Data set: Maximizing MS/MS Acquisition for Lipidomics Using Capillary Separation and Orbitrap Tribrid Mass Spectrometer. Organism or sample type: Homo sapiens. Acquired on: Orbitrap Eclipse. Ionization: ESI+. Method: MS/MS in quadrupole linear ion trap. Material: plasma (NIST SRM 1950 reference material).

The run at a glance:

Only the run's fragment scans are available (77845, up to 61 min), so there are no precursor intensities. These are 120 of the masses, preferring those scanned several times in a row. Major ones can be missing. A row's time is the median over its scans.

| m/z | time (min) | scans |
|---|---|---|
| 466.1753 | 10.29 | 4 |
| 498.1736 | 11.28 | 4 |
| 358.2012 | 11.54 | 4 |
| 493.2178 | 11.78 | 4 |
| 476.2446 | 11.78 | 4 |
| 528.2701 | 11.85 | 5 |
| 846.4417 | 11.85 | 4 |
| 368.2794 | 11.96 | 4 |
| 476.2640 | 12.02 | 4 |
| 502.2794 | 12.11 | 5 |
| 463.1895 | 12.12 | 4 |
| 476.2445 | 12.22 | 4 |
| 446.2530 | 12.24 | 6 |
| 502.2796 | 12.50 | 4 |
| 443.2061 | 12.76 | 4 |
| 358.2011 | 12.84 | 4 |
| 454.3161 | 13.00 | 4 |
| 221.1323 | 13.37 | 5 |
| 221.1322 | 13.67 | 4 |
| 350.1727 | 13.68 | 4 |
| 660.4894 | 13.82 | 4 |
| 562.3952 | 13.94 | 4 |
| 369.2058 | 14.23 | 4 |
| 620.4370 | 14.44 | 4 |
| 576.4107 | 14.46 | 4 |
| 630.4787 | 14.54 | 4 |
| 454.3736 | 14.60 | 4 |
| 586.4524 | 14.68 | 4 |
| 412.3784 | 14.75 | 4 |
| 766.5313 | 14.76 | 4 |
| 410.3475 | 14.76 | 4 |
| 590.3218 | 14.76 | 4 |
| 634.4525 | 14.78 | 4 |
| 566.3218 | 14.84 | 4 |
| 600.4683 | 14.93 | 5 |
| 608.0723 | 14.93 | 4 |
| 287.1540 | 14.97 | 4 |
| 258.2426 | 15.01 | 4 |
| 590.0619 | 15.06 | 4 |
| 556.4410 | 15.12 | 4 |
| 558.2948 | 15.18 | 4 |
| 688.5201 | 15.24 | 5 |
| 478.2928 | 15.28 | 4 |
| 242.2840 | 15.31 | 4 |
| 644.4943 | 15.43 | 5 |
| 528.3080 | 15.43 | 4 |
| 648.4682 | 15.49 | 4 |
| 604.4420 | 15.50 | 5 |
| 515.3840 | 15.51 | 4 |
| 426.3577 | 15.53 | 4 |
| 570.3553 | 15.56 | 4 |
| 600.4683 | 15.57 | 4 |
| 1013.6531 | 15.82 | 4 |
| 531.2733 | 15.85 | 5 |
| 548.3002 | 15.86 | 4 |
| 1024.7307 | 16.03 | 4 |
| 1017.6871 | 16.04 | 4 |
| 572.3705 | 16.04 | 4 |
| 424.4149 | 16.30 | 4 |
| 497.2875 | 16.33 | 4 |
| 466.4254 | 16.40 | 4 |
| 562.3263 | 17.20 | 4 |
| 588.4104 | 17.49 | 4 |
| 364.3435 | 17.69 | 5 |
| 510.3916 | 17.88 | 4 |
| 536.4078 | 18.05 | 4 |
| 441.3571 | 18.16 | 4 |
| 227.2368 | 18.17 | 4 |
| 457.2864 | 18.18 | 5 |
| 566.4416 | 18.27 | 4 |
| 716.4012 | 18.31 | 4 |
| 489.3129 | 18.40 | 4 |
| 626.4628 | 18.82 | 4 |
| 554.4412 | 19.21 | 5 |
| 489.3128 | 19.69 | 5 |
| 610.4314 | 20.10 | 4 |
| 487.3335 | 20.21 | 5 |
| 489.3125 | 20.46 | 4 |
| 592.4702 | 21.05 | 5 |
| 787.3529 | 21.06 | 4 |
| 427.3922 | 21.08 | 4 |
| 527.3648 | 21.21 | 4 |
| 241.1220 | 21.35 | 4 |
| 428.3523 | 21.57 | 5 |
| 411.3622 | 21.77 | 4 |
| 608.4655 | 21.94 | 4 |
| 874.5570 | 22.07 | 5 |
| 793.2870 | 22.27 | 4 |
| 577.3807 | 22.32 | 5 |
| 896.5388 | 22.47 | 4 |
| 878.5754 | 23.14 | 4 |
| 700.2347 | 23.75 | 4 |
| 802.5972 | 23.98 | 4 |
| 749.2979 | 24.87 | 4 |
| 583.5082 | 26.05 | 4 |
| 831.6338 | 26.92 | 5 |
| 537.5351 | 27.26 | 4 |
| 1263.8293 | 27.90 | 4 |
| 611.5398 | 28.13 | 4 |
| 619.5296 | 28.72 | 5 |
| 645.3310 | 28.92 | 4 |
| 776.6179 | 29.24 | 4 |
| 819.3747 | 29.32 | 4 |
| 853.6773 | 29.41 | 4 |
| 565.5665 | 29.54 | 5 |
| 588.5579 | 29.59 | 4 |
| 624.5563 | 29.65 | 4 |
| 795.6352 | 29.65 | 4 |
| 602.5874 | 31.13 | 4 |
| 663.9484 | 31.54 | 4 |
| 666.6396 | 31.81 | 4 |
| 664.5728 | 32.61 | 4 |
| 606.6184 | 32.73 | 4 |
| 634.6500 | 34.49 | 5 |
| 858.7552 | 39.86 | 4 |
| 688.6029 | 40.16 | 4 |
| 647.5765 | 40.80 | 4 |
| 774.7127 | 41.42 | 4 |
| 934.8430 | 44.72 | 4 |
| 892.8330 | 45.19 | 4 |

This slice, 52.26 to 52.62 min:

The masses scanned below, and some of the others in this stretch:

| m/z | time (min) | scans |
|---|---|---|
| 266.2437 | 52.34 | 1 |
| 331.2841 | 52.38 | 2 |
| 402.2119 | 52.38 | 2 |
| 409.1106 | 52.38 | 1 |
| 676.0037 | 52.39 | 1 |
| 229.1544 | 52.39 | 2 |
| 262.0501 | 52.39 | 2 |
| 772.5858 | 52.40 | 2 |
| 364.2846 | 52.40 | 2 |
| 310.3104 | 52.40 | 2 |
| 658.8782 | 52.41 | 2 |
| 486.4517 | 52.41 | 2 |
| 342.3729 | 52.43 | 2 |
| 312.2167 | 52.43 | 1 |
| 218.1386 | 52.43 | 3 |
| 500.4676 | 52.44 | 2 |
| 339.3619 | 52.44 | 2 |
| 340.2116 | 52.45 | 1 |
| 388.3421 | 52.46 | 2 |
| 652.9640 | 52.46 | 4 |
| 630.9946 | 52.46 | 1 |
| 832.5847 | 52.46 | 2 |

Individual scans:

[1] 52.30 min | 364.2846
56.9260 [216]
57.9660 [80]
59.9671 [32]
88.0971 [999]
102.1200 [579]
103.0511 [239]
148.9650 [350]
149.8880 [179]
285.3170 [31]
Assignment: Tentative composition C22H38NO3+. Much of the strong signal is not assigned to this ion.

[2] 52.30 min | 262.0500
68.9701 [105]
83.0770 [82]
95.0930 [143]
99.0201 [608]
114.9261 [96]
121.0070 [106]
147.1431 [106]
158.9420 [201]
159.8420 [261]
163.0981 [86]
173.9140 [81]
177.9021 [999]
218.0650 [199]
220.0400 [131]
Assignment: Neutral losses: C2H2O to 220.0400.

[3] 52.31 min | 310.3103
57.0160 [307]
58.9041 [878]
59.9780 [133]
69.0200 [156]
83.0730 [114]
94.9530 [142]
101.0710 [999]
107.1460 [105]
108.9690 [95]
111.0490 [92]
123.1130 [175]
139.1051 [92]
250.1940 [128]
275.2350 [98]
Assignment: Tentative composition C20H40NO+. Much of the strong signal is not assigned to this ion.

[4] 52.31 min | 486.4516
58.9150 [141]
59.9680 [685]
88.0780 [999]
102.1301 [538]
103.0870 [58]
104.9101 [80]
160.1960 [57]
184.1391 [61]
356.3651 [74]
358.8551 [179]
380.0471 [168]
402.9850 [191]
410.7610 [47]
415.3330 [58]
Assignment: Tentative composition C29H60NO4+. Much of the strong signal is not assigned to this ion.

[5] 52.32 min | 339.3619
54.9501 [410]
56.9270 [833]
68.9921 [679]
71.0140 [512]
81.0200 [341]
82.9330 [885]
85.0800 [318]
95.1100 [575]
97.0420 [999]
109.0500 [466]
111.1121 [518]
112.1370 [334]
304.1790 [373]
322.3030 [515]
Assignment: Not annotated.

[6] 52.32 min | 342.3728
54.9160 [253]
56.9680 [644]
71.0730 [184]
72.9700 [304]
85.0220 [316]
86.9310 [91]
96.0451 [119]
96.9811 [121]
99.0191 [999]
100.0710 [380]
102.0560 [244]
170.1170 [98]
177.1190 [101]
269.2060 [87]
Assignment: No confident match or formula.

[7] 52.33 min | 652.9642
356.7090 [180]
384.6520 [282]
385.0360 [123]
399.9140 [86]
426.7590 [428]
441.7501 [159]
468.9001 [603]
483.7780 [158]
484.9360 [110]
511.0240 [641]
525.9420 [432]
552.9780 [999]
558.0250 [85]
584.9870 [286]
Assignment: Reads as inorganic or metal-containing ion.

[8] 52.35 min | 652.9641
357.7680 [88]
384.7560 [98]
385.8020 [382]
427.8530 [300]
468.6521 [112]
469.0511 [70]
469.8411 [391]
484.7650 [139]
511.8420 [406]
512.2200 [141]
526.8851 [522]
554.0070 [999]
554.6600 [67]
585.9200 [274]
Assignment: Reads as inorganic or metal-containing ion.

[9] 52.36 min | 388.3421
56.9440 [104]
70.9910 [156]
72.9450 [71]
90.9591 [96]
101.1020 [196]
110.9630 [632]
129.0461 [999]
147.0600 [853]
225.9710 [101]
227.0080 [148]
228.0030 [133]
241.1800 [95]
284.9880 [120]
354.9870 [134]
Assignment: Tentative composition C22H46NO4+. Much of the strong signal is not assigned to this ion.

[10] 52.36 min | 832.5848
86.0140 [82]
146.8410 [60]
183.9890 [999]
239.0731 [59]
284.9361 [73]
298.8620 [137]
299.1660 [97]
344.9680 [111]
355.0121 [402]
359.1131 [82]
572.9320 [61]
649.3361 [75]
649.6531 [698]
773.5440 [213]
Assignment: Tentative composition C48H83NO8P+.

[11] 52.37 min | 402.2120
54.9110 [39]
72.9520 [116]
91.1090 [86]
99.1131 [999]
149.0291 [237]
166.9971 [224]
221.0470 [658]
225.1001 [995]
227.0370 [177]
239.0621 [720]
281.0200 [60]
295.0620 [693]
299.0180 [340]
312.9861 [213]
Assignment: Reads as siloxane background ion. This scan alone may not settle the call.

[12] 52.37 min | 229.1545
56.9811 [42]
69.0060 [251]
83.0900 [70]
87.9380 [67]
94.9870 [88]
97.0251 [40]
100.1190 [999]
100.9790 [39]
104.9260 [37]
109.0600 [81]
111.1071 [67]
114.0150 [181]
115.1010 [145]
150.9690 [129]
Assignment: Tentative composition C11H21N2O3+. This scan alone may not settle the call. Much of the strong signal is not assigned to this ion.

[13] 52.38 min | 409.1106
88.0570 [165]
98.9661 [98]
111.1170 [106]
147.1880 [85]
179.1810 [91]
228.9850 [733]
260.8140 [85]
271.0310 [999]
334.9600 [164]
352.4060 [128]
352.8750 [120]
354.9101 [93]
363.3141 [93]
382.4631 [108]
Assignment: No confident match or formula.

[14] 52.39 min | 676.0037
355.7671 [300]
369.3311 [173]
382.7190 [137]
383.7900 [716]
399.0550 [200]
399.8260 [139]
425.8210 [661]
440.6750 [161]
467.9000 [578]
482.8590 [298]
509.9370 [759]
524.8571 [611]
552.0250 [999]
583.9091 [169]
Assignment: Reads as inorganic or metal-containing ion.

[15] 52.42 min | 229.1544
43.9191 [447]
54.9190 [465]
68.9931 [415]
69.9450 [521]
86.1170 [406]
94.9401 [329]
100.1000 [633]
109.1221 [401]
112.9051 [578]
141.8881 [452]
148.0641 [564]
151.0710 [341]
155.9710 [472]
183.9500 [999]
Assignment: Tentative composition C11H21N2O3+. This scan alone may not settle the call. Much of the strong signal is not assigned to this ion.

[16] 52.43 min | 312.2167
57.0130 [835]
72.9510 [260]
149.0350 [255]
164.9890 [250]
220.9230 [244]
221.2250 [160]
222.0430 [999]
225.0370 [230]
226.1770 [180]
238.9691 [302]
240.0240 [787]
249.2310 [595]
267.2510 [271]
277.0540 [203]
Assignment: Tentative composition C17H30NO4+. This scan alone may not settle the call. Much of the strong signal is not assigned to this ion.

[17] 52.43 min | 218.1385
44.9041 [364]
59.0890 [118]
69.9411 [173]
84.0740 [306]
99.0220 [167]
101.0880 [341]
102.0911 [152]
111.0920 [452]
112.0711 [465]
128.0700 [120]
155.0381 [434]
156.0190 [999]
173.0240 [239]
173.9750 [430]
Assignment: Tentative composition C10H20NO4+. Much of the strong signal is not assigned to this ion.

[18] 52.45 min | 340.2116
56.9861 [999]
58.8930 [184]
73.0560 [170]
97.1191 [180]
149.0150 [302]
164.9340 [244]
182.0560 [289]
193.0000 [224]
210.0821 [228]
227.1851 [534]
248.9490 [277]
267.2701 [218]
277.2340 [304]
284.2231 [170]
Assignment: Tentative composition C18H30NO5+.

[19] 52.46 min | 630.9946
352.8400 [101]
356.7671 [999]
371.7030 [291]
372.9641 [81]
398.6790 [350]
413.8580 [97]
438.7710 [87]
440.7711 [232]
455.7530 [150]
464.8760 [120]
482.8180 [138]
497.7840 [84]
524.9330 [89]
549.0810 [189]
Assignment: Reads as inorganic or metal-containing ion.

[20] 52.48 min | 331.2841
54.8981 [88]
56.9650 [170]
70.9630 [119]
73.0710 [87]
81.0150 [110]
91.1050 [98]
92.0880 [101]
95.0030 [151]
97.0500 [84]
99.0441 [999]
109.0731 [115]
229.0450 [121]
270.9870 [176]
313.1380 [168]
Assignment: Tentative composition C19H39O4+.

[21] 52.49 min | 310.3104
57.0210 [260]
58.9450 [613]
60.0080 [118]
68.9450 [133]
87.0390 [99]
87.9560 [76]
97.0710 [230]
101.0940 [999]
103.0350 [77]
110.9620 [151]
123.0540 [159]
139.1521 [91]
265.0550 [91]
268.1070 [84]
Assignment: Tentative composition C20H40NO+. Much of the strong signal is not assigned to this ion.

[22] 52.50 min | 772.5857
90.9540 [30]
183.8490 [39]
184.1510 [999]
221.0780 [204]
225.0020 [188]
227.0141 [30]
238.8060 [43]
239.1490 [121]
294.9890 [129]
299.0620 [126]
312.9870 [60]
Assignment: Tentative composition C43H83NO8P+. Much of the strong signal is not assigned to this ion.

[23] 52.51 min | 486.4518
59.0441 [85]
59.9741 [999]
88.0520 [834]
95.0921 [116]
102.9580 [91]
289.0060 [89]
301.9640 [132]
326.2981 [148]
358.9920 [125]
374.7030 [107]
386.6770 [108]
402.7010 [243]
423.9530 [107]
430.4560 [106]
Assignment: Tentative composition C29H60NO4+.

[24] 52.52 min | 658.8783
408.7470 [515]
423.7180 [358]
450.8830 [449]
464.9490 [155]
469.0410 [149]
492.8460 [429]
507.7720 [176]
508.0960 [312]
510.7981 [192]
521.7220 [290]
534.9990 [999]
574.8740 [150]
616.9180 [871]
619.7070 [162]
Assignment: Reads as inorganic or metal-containing ion.

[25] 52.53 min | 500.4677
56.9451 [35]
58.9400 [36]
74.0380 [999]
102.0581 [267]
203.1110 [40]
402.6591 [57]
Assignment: Tentative composition C30H62NO4+. Much of the strong signal is not assigned to this ion.

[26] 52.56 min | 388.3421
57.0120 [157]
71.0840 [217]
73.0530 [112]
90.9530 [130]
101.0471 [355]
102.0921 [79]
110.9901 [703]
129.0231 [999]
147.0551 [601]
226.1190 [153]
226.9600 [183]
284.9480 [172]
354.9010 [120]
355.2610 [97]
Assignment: Tentative composition C22H46NO4+. Much of the strong signal is not assigned to this ion.

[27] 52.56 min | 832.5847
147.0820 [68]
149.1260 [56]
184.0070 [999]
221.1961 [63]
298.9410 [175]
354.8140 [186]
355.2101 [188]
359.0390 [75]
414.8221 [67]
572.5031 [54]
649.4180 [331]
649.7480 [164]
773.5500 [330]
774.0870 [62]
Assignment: Tentative composition C48H83NO8P+.

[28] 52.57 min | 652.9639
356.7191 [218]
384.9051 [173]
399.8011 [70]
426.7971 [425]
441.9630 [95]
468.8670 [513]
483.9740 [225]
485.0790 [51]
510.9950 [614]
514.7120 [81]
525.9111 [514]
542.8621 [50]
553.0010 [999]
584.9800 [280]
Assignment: Reads as inorganic or metal-containing ion.

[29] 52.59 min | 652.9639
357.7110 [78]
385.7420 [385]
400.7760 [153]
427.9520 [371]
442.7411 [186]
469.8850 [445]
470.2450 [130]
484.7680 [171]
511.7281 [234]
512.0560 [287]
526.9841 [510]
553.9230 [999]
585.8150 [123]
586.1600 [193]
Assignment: Reads as inorganic or metal-containing ion.

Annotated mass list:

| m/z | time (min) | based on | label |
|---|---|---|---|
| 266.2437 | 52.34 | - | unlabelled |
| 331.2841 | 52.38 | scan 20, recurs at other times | tentatively C19H39O4+ (perhaps background, or a peak's tail) |
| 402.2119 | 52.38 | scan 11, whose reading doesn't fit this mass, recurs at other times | unlabelled (perhaps background, or a peak's tail) |
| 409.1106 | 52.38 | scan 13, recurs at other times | unlabelled (perhaps background, or a peak's tail) |
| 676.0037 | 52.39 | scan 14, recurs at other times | probably an inorganic or metal-containing ion (perhaps background, or a peak's tail) |
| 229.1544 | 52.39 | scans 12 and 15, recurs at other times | tentatively C11H21N2O3+ (the spectrum may be mixed) (perhaps background, or a peak's tail) |
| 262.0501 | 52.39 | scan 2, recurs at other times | unlabelled (perhaps background, or a peak's tail) |
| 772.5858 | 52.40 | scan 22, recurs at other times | tentatively C43H83NO8P+ (the spectrum may be mixed) (perhaps background, or a peak's tail) |
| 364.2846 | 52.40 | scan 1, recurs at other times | tentatively C22H38NO3+ (the spectrum may be mixed) (perhaps background, or a peak's tail) |
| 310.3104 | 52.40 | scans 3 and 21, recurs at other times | tentatively C20H40NO+ (the spectrum may be mixed) (perhaps background, or a peak's tail) |
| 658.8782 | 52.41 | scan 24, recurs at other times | probably an inorganic or metal-containing ion (perhaps background, or a peak's tail) |
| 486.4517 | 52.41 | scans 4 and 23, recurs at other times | tentatively C29H60NO4+ (the spectrum may be mixed) (perhaps background, or a peak's tail) |
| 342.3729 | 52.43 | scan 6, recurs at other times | unlabelled (perhaps background, or a peak's tail) |
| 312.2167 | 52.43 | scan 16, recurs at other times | tentatively C17H30NO4+ (the spectrum may be mixed) (perhaps background, or a peak's tail) |
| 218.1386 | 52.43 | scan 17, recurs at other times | tentatively C10H20NO4+ (the spectrum may be mixed) (perhaps background, or a peak's tail) |
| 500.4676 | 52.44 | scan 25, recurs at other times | tentatively C30H62NO4+ (the spectrum may be mixed) (perhaps background, or a peak's tail) |
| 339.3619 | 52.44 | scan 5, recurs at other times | unlabelled (perhaps background, or a peak's tail) |
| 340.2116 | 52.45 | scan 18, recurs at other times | tentatively C18H30NO5+ (perhaps background, or a peak's tail) |
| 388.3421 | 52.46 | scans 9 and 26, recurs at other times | tentatively C22H46NO4+ (the spectrum may be mixed) (perhaps background, or a peak's tail) |
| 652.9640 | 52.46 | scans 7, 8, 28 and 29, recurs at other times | probably an inorganic or metal-containing ion (perhaps background, or a peak's tail) |
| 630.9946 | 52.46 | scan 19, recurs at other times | probably an inorganic or metal-containing ion (perhaps background, or a peak's tail) |
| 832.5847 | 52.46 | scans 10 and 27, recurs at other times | tentatively C48H83NO8P+ (perhaps background, or a peak's tail) |